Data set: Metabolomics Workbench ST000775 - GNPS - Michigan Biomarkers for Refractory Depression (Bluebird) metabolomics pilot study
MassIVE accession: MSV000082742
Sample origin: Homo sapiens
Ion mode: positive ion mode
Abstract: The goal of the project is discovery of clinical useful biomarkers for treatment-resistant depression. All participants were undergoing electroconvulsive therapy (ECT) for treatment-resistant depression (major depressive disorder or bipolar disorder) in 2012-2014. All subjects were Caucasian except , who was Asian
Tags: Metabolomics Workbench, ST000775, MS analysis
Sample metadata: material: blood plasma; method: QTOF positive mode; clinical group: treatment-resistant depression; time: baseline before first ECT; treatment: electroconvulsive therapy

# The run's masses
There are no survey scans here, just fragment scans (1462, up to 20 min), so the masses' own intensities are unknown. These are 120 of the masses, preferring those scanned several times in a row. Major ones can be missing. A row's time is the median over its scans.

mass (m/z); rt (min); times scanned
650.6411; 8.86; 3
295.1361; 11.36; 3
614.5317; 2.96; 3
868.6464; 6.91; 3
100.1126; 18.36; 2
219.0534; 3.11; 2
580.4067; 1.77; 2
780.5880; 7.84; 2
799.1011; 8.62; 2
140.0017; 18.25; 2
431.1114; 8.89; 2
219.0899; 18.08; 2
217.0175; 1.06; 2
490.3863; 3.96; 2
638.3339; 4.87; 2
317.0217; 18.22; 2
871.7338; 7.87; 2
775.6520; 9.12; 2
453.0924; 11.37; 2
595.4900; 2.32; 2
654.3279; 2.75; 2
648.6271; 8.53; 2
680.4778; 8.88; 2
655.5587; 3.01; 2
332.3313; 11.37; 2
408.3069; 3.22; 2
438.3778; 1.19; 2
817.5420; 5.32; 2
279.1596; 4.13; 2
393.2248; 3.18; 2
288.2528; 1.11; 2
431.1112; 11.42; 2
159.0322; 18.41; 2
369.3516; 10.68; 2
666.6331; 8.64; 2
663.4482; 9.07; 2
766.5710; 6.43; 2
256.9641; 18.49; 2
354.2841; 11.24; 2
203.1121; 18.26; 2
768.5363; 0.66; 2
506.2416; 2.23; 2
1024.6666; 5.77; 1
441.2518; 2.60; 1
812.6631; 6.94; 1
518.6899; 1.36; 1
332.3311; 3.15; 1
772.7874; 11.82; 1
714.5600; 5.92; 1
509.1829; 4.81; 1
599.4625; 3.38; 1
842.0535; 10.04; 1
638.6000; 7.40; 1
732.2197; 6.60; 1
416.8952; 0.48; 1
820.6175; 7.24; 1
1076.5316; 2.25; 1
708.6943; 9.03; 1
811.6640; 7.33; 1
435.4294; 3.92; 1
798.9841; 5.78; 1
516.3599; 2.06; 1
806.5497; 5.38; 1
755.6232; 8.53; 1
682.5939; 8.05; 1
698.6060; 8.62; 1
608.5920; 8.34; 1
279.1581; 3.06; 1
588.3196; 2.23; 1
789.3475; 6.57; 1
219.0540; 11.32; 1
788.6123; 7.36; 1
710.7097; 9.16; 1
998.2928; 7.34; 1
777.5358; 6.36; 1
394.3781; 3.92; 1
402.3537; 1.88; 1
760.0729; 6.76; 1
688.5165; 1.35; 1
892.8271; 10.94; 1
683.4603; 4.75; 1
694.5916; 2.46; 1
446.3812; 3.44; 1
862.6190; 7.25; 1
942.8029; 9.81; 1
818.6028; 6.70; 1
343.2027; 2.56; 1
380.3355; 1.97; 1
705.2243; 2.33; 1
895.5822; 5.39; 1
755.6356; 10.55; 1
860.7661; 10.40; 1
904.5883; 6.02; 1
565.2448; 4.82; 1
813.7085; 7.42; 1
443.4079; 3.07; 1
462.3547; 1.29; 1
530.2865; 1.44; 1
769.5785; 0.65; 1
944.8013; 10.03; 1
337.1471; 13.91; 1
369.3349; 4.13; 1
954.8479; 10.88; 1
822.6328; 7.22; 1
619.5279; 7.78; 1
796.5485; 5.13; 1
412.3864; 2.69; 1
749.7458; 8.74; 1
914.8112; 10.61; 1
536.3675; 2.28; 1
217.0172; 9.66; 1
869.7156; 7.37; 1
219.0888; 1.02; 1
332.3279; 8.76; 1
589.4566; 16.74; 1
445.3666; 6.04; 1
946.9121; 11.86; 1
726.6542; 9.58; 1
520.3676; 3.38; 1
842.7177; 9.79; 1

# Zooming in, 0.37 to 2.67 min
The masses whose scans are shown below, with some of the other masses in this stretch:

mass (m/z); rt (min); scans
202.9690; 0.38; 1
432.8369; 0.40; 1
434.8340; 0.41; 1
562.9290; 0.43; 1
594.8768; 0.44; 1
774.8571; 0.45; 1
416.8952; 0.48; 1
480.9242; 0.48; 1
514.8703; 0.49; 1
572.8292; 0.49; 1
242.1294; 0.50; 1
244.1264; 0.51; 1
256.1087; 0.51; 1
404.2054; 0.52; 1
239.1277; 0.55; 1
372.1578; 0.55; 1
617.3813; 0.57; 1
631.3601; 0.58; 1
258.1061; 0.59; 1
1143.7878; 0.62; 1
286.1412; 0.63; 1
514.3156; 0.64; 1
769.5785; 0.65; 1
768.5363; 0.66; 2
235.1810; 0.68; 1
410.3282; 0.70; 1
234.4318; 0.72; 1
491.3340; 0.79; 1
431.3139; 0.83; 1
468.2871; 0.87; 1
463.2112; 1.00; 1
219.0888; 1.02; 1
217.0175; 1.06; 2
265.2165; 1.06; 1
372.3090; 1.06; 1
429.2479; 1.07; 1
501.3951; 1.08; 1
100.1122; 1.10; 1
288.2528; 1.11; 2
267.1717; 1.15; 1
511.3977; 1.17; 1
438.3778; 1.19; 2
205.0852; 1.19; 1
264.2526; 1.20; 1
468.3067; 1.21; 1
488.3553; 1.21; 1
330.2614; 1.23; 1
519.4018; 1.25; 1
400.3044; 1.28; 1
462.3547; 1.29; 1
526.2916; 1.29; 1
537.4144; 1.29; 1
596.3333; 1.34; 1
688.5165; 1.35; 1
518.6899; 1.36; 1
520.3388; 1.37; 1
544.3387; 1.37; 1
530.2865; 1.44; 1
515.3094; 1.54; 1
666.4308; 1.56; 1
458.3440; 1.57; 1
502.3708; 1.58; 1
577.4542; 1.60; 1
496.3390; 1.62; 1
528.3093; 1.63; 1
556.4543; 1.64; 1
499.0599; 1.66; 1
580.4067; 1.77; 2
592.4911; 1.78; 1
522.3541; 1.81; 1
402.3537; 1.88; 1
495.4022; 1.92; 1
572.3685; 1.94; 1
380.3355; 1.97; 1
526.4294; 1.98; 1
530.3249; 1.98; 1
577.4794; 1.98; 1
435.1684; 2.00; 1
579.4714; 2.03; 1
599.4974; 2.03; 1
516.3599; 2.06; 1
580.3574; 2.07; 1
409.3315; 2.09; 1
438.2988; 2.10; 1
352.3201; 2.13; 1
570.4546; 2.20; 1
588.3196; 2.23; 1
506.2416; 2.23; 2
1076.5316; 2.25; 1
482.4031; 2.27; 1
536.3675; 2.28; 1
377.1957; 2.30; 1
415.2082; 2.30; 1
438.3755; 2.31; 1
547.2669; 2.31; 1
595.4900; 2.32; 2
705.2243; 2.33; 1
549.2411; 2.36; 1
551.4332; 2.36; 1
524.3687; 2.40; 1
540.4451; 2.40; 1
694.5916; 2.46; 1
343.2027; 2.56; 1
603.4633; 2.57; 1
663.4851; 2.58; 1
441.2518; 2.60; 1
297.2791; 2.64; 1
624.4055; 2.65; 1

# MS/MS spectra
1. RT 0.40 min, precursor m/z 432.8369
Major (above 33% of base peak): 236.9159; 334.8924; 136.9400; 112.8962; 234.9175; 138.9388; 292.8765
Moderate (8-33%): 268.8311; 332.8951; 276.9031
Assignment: Reads as inorganic or metal-containing ion.

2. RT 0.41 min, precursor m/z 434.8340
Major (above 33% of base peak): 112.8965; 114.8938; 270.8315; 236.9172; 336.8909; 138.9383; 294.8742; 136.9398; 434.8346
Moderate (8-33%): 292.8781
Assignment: Reads as inorganic or metal-containing ion.

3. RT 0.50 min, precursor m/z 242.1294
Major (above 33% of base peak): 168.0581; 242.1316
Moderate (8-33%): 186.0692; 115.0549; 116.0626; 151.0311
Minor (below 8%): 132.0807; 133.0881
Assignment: C13H20ClNO, seen as [M+H]+. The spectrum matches threo-Dihydrobupropion, C(C)(NC(C)(C)C)C(O)c1cccc(Cl)c1 (MSI level 2).
Peak assignments:
242.1316: precursor
186.0692: C9H13ClNO+ (loss of C4H8)
168.0581: C9H11ClN+ (loss of C4H10O)
132.0807: C9H10N+
115.0549: C9H7+

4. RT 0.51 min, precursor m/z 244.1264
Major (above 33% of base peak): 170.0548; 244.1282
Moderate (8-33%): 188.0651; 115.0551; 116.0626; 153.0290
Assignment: Tentative composition C13H21ClNO+. The selected precursor is its M+2 isotope peak.

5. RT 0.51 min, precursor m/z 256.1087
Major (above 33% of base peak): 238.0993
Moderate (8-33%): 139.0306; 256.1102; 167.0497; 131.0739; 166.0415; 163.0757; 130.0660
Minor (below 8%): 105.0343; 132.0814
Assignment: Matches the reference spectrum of Radafaxine. Formula C13H18ClNO2, ion [M+H]+, structure CC1(C)COC(O)(c2cccc(Cl)c2)C(C)N1. Ambiguous: hydroxybupropion (CC(NC(C)(C)CO)C(=O)c1cccc(Cl)c1) fits too.
Peak assignments:
256.1102: precursor
238.0993: C13H17ClNO+ (loss of H2O)
166.0415: C9H9ClN+ (loss of C4H10O2)
139.0306: C8H8Cl+
132.0814: C9H10N+
130.0660: C9H8N+

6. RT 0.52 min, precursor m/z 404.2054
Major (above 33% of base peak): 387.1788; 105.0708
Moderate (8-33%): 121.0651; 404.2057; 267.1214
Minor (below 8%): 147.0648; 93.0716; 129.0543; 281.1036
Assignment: Ion C22H30NO6+, likely [M+NH4]+ of C22H26O6; structure open.
Possible structures for C22H26O6 [M+NH4]+ (probability):
Cc1ccc(C2OC3COC(c4ccc(C)cc4)OC3C(C(O)CO)O2)cc1 47%
Cc1cccc(C2OC3COC(c4cccc(C)c4)OC3C(C(O)CO)O2)c1 6%
Cc1ccccc1C1OC2COC(c3ccccc3C)OC2C(C(O)CO)O1 5%
Cc1ccc(C2OCC(C3OC(c4ccc(C)cc4)OC3C(O)CO)O2)cc1 4%
other 38%
Peak assignments:
404.2057: precursor
387.1788: C22H27O6+ (loss of NH3)
267.1214: C14H19O5+
147.0648: C6H11O4+
129.0543: C6H9O3+
121.0651: C8H9O+
105.0708: C8H9+

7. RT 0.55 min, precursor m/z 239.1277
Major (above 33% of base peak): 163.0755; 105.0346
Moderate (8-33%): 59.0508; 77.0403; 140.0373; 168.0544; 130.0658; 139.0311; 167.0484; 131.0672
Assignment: Small ions: 130.0658 C9H8N+. Ranked ion formulas (unconfirmed): C13H19O4+ 0.22.

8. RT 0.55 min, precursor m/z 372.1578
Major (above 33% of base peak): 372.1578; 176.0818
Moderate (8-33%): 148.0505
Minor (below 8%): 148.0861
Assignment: [M+H]+, C19H22ClN5O, O=c1n(CCCN2CCN(c3cccc(Cl)c3)CC2)nc2ccccn12, Trazodone [level 2].
Peak assignments:
372.1578: precursor
176.0818: C9H10N3O+
148.0861: C8H10N3+
148.0505: C7H6N3O+

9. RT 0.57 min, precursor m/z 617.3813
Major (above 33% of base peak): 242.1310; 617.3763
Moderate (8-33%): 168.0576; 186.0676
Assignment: Ranked ion formulas (unconfirmed): C39H53O6+ 0.10.

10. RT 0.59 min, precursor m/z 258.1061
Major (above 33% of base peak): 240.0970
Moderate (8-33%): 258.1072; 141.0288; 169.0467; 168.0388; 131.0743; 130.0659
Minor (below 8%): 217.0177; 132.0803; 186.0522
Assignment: Tentative composition C13H19ClNO2+. The selected precursor is its M+2 isotope peak.

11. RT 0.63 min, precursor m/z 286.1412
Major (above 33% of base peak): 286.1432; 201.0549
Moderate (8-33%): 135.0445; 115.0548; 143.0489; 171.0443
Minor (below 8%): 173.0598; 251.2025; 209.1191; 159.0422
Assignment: Putatively Piperine (C17H19NO3, [M+H]+): O=C(C=CC=Cc1ccc2c(c1)OCO2)N1CCCCC1.
Peak assignments:
286.1432: precursor
201.0549: C12H9O3+ (loss of C5H11N)
173.0598: C11H9O2+
171.0443: C11H7O2+
143.0489: C10H7O+
135.0445: C8H7O2+
115.0548: C9H7+

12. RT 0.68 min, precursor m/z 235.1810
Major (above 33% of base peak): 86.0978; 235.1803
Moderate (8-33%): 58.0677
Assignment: Ion C14H23N2O+, likely [M+H]+ of C14H22N2O; structure open. A better scan would help confirm this.
Peak assignments:
235.1803: precursor
86.0978: C5H12N+

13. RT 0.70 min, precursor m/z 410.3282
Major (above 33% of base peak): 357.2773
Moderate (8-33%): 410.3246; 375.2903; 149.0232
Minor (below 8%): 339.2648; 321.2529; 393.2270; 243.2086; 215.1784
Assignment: [M+NH4]+ of C24H40O4: ChenoDeoxyCholic acid, CC(CCC(=O)O)C1CCC2C3C(O)CC4CC(O)CCC4(C)C3CCC12C, or an isomer much like it.
Peak assignments:
410.3246: precursor
375.2903: C24H39O3+ (loss of H2O + NH3)
357.2773: C24H37O2+ (loss of 2 H2O + NH3)
149.0232: C8H5O3+

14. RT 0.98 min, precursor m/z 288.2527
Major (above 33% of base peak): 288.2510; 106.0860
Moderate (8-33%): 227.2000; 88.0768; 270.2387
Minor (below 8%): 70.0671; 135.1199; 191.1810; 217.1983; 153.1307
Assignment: Formula C16H33NO3, ion [M+H]+. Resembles Lauryl diethanolamide (CCCCCCCCCCCC(=O)N(CCO)CCO) but not peak for peak; possibly an isomer. Chain, branch and double-bond positions are not determined.
Peak assignments:
288.2510: precursor
227.2000: C14H27O2+ (loss of C2H7NO)
106.0860: C4H12NO2+
88.0768: C4H10NO+

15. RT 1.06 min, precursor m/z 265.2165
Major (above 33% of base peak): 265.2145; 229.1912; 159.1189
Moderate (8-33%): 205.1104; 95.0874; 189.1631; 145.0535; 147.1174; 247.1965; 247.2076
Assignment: Mass differences fit H2O to 247.2076. Small ions: 147.1174 C11H15+.

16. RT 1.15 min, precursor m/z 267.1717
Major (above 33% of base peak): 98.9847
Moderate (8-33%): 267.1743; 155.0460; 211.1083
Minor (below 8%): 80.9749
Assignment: Tributyl phosphate, CCCCOP(=O)(OCCCC)OCCCC; C12H27O4P, [M+H]+. No standard was run. Class: Organic phosphoric acids and derivatives.
Possible structures for C12H27O4P [M+H]+ (probability):
Tributyl phosphate, CCCCOP(=O)(OCCCC)OCCCC 92%
other 8%
Peak assignments:
267.1743: precursor
211.1083: C8H20O4P+ (loss of C4H8)
155.0460: C4H12O4P+
98.9847: H4O4P+
80.9749: H2O3P+

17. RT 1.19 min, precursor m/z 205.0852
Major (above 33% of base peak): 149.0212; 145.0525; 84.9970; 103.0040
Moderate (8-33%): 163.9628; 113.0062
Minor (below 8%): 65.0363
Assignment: Tentative composition C12H13O3+. The call may need more than this one scan. Some main peaks are unassigned, so the spectrum may be mixed.

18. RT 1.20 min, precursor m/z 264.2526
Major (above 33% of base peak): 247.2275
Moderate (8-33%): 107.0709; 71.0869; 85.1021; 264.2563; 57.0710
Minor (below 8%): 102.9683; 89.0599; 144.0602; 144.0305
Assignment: Ion C14H34NO3+, likely [M+NH4]+ of C14H30O3; structure open.
Possible structures for C14H30O3 [M+NH4]+ (probability):
2-(2-decoxyethoxy)ethanol, CCCCCCCCCCOCCOCCO 42%
2-[2-(8-methylnonoxy)ethoxy]ethanol, CC(C)CCCCCCCOCCOCCO 5%
2-[2-(3-methylnonoxy)ethoxy]ethanol, CCCCCCC(C)CCOCCOCCO 4%
2-[2-(7-methylnonoxy)ethoxy]ethanol, CCC(C)CCCCCCOCCOCCO 3%
other 46%
Peak assignments:
264.2563: precursor
247.2275: C14H31O3+ (loss of NH3)
107.0709: C4H11O3+
85.1021: C6H13+
71.0869: C5H11+
57.0710: C4H9+

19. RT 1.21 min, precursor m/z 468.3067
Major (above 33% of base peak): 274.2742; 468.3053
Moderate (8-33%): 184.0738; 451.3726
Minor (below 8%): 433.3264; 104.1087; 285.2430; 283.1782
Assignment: Composition C22H47NO7P+; not identified further.
Peak assignments:
468.3053: precursor
285.2430: C17H33O3+
274.2742: C16H36NO2+
184.0738: C5H15NO4P+

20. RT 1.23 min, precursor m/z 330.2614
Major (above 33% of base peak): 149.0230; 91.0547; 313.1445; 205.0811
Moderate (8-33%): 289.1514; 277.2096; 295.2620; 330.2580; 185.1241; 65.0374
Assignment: Composition C18H36NO4+; not identified further.

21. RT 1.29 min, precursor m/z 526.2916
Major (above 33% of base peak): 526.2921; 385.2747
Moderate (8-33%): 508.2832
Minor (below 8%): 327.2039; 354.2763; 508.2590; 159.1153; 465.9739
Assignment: LPE 22:6, C27H44NO7P, [M+H]+; lysophosphatidylethanolamine by its class-specific fragments.
Peak assignments:
526.2921: precursor
508.2832: C27H43NO6P+ (loss of H2O)
385.2747: C25H37O3+

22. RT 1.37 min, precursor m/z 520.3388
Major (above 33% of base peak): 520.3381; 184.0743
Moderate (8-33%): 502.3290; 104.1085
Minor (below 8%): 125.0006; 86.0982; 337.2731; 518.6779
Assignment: Fragments are those of a lysophosphatidylcholine. Mass fits LPC 18:2, C26H50NO7P, as [M+H]+.
Peak assignments:
520.3381: precursor
502.3290: C26H49NO6P+ (loss of H2O)
337.2731: C21H37O3+
184.0743: C5H15NO4P+
125.0006: C2H6O4P+
104.1085: C5H14NO+

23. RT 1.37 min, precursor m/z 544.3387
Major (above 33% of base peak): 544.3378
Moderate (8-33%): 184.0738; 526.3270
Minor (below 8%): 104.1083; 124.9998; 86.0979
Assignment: Lipid: LPC 20:4 (C28H50NO7P, [M+H]+). The chain is known only by its carbons and double bonds.
Peak assignments:
544.3378: precursor
526.3270: C28H49NO6P+ (loss of H2O)
184.0738: C5H15NO4P+
124.9998: C2H6O4P+
104.1083: C5H14NO+
86.0979: C5H12N+

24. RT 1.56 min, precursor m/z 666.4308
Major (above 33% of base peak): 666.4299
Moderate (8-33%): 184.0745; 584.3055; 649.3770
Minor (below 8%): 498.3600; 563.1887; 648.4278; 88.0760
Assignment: Tentative composition C33H65NO10P+.
Peak assignments:
666.4299: precursor
648.4278: C33H63NO9P+ (loss of H2O)
184.0745: C5H15NO4P+

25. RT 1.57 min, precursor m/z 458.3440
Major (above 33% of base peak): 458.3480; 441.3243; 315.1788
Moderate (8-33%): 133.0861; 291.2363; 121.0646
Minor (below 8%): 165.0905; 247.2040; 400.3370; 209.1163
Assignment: Ion C25H48NO6+, likely [M+NH4]+ of C25H44O6; structure open.
Possible structures for C25H44O6 [M+NH4]+ (probability):
CCCCCCC(C)(C)c1ccc(OCCOCCOCCOCCOCCO)cc1 50%
CCCCCCCCCc1ccc(OCCOCCOCCOCCOCCO)cc1 6%
CCC(C)CCC(CC)c1ccc(OCCOCCOCCOCCOCCO)cc1 4%
CCCCCC(C)(CC)c1ccc(OCCOCCOCCOCCOCCO)cc1 4%
other 36%
Peak assignments:
458.3480: precursor
441.3243: C25H45O6+ (loss of NH3)
315.1788: C16H27O6+
209.1163: C12H17O3+
165.0905: C10H13O2+
121.0646: C8H9O+

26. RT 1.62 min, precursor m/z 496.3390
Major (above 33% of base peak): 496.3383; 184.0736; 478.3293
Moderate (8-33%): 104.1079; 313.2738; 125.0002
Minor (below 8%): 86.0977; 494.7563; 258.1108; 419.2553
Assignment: lysophosphatidylcholine; LPC 16:0; C24H50NO7P; [M+H]+.
Peak assignments:
496.3383: precursor
478.3293: C24H49NO6P+ (loss of H2O)
419.2553: C21H40O6P+
313.2738: C19H37O3+
258.1108: C8H21NO6P+
184.0736: C5H15NO4P+
125.0002: C2H6O4P+
104.1079: C5H14NO+
86.0977: C5H12N+

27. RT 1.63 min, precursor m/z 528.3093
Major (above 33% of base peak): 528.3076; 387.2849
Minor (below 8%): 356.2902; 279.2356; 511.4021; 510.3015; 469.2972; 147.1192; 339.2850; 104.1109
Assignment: Tentative composition C27H47NO7P+. Class: Glycerophospholipids. A better scan would help confirm this.
Peak assignments:
528.3076: precursor
510.3015: C27H45NO6P+ (loss of H2O)

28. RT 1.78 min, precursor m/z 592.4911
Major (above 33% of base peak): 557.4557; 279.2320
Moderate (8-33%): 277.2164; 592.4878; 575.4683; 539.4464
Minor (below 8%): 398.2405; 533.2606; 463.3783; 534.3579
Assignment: Ion C36H66NO5+, likely [M+NH4]+ of C36H62O5; structure open.
Possible structures for C36H62O5 [M+NH4]+ (probability):
CCC=CCC=CCC(O)CCCCCCCCC(=O)OC(CC=CCC=CCC)CCCCCCCCC(=O)O 4%
CCC=CCCC(O)CC=CCCCCCCCC(=O)OC(CC=CCCCCCCCC(=O)O)CCC=CCC 3%
CCCCCC1OC1CC=CCCCCCCCC(=O)OCCCCCC=CCC=CCCCCCCCC(=O)O (in silico) 3%
CCCCCC=CCC1OC1CCCCCCCC(=O)OC(=O)CCCCCCCC=CCC1OC1CCCCC (in silico) 3%
other 87%
Peak assignments:
575.4683: C36H63O5+ (loss of NH3)
557.4557: C36H61O4+ (loss of H2O + NH3)
539.4464: C36H59O3+ (loss of 2 H2O + NH3)
463.3783: C29H51O4+
279.2320: C18H31O2+
277.2164: C18H29O2+

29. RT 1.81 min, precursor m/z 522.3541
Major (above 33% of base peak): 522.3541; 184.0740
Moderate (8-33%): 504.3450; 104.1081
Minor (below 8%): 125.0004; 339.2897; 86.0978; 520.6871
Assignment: lysophosphatidylcholine; LPC 18:1; C26H52NO7P; [M+H]+.
Peak assignments:
522.3541: precursor
504.3450: C26H51NO6P+ (loss of H2O)
339.2897: C21H39O3+
184.0740: C5H15NO4P+
125.0004: C2H6O4P+
104.1081: C5H14NO+
86.0978: C5H12N+

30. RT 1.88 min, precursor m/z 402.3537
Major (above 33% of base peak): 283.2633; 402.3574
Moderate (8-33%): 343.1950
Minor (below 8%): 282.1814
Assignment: Tentative composition C23H48NO4+.
Peak assignments:
402.3574: precursor
283.2633: C18H35O2+

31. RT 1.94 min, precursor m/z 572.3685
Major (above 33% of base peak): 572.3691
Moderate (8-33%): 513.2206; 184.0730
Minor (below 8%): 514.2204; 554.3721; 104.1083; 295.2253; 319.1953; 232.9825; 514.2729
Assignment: [M+H]+ of LPC 22:4, C30H54NO7P (rule-based lipid annotation).
Peak assignments:
572.3691: precursor
295.2253: C18H31O3+
184.0730: C5H15NO4P+
104.1083: C5H14NO+

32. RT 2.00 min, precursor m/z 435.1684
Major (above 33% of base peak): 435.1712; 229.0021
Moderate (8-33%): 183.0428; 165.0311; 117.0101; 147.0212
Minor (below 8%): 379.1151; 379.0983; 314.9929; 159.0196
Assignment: Ion C19H33O7P2+, likely [M+H]+ of C19H32O7P2; structure open.
Possible structures for C19H32O7P2 [M+H]+ (probability):
CC(C)(C)c1ccc(OP2OCC(CO)(COP(O)O)CO2)c(C(C)(C)C)c1 (in silico) 20%
other 80%
Peak assignments:
435.1712: precursor
229.0021: C5H11O6P2+
165.0311: C5H10O4P+
159.0196: C6H8O3P+
147.0212: C5H8O3P+

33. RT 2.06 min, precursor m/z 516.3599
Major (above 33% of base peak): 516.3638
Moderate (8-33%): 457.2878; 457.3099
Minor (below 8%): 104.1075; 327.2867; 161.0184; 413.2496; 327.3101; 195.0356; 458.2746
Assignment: Mass differences fit C3H9N to 457.2878. Small ions: 104.1075 C5H14NO+. Commonly read as 104.1075 (choline), though other structures fit.

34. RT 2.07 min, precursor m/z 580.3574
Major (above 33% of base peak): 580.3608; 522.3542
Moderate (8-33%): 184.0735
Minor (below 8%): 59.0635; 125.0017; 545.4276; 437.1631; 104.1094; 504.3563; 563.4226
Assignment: Ranked ion formulas (unconfirmed): C28H55NO9P+ 0.27.

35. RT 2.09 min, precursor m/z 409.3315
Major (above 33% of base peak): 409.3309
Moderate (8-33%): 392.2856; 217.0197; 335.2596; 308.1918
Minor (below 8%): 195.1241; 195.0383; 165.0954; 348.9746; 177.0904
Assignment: Tentative composition C25H45O4+. A better scan would help confirm this.

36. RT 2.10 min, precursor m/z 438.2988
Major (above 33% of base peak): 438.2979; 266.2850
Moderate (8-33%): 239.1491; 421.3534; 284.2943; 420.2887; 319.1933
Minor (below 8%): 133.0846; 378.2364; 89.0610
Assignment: [M+H]+ of LPE O-16:1, C21H44NO6P.
Peak assignments:
438.2979: precursor
420.2887: C21H43NO5P+ (loss of H2O)
284.2943: C18H38NO+
266.2850: C18H36N+

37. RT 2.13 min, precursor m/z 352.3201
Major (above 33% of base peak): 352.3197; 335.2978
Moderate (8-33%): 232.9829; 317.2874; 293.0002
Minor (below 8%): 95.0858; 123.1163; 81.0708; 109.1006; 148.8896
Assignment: Composition C22H42NO2+; not identified further.
Peak assignments:
352.3197: precursor
335.2978: C22H39O2+ (loss of NH3)
123.1163: C9H15+
109.1006: C8H13+
95.0858: C7H11+
81.0708: C6H9+

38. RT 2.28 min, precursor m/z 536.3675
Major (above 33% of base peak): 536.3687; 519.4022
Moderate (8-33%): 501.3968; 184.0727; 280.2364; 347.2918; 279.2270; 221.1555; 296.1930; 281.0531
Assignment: Composition C27H55NO7P+; not identified further. A better scan would help confirm this.

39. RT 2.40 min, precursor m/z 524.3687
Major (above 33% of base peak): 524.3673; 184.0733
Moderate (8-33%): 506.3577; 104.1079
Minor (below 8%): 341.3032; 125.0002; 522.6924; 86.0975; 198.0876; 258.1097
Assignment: Fragments are those of a lysophosphatidylcholine. Mass fits LPC 18:0, C26H54NO7P, as [M+H]+.
Peak assignments:
524.3673: precursor
506.3577: C26H53NO6P+ (loss of H2O)
341.3032: C21H41O3+
184.0733: C5H15NO4P+
125.0002: C2H6O4P+
104.1079: C5H14NO+
86.0975: C5H12N+

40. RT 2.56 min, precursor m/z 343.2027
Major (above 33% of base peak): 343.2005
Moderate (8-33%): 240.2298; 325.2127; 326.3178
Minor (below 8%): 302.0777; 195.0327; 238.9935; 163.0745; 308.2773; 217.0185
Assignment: No confident match or formula.

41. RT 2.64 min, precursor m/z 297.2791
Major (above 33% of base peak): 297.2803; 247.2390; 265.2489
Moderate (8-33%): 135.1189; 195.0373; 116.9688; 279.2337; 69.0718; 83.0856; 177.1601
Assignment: Tentative composition C19H37O2+. Some main peaks are unassigned, so the spectrum may be mixed.

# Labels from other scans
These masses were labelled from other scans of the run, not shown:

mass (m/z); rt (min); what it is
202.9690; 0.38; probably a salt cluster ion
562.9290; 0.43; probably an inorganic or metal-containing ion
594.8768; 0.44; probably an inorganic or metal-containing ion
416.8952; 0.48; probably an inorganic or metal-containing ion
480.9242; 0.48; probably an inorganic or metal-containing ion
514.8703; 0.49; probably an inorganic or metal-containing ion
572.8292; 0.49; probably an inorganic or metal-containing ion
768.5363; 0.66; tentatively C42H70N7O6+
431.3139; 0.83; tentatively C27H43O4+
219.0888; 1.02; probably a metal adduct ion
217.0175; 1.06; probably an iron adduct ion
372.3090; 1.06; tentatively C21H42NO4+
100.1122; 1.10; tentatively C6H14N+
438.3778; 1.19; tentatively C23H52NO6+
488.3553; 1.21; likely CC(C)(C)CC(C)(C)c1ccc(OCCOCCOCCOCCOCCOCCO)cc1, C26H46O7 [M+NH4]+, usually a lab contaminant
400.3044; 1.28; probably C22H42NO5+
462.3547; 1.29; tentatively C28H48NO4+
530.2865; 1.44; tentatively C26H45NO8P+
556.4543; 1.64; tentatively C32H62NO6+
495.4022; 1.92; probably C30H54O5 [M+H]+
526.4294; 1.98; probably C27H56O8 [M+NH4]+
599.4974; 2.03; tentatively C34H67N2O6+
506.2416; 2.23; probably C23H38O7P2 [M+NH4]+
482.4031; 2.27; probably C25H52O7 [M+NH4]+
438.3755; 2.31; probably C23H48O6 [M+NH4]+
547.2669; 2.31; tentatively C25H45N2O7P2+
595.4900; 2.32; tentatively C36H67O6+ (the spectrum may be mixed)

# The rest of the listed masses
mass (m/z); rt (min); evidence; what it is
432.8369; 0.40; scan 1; probably an inorganic or metal-containing ion
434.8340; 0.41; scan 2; probably an inorganic or metal-containing ion
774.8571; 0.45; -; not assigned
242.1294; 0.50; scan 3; putatively threo-Dihydrobupropion, C13H20ClNO [M+H]+
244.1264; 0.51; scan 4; perhaps an isotope peak of C13H21ClNO+
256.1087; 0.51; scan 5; putatively Radafaxine or an isomer, C13H18ClNO2 [M+H]+
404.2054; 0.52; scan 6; probably C22H26O6 [M+NH4]+
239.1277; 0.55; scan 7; not assigned
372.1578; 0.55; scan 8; putatively Trazodone, C19H22ClN5O [M+H]+
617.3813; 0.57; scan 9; not assigned
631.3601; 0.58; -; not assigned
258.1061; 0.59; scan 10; perhaps an isotope peak of C13H19ClNO2+
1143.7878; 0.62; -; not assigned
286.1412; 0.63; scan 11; putatively Piperine, C17H19NO3 [M+H]+
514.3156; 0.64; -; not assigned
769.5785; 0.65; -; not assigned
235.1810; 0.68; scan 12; probably C14H22N2O [M+H]+
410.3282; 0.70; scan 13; ChenoDeoxyCholic acid or an isomer, C24H40O4 [M+NH4]+
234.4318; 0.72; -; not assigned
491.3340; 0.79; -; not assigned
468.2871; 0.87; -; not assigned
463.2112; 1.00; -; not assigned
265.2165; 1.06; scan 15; not assigned
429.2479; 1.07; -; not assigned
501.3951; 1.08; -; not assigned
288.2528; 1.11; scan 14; tentatively Lauryl diethanolamide or an isomer, C16H33NO3 [M+H]+, usually a lab contaminant
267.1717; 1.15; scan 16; Tributyl phosphate, C12H27O4P [M+H]+, usually a lab contaminant
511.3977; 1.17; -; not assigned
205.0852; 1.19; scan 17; tentatively C12H13O3+ (the spectrum may be mixed)
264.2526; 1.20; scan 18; probably C14H30O3 [M+NH4]+
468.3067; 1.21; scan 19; C22H47NO7P+
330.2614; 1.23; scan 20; probably C18H36NO4+
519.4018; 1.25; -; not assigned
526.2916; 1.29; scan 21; LPE 22:6, C27H44NO7P [M+H]+
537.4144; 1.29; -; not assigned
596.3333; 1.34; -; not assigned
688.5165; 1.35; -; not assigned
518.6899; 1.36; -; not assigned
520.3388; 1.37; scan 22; LPC 18:2, C26H50NO7P [M+H]+
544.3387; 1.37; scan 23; LPC 20:4, C28H50NO7P [M+H]+
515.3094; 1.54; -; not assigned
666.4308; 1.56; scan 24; tentatively C33H65NO10P+
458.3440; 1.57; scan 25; probably C25H44O6 [M+NH4]+
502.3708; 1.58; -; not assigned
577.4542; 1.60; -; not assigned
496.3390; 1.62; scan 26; LPC 16:0, C24H50NO7P [M+H]+
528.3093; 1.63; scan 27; tentatively C27H47NO7P+
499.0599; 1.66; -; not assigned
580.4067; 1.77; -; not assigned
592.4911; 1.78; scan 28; probably C36H62O5 [M+NH4]+
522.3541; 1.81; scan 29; LPC 18:1, C26H52NO7P [M+H]+
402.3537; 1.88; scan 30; tentatively C23H48NO4+
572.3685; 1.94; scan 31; LPC 22:4, C30H54NO7P [M+H]+
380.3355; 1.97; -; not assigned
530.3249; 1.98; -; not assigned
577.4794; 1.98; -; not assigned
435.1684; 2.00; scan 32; probably C19H32O7P2 [M+H]+
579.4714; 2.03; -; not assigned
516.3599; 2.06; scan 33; not assigned
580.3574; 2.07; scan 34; not assigned
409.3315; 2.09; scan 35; tentatively C25H45O4+
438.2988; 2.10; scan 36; LPE O-16:1, C21H44NO6P [M+H]+
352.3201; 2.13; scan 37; C22H42NO2+
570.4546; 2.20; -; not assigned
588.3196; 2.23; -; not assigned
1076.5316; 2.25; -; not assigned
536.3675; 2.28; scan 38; probably C27H55NO7P+
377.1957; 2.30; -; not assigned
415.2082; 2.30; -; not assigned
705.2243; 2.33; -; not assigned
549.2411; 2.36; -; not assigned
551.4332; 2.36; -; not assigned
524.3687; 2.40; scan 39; LPC 18:0, C26H54NO7P [M+H]+
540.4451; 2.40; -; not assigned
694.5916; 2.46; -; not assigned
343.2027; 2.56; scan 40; not assigned
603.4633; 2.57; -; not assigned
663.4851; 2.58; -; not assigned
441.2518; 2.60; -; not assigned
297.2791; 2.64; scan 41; tentatively C19H37O2+ (the spectrum may be mixed)
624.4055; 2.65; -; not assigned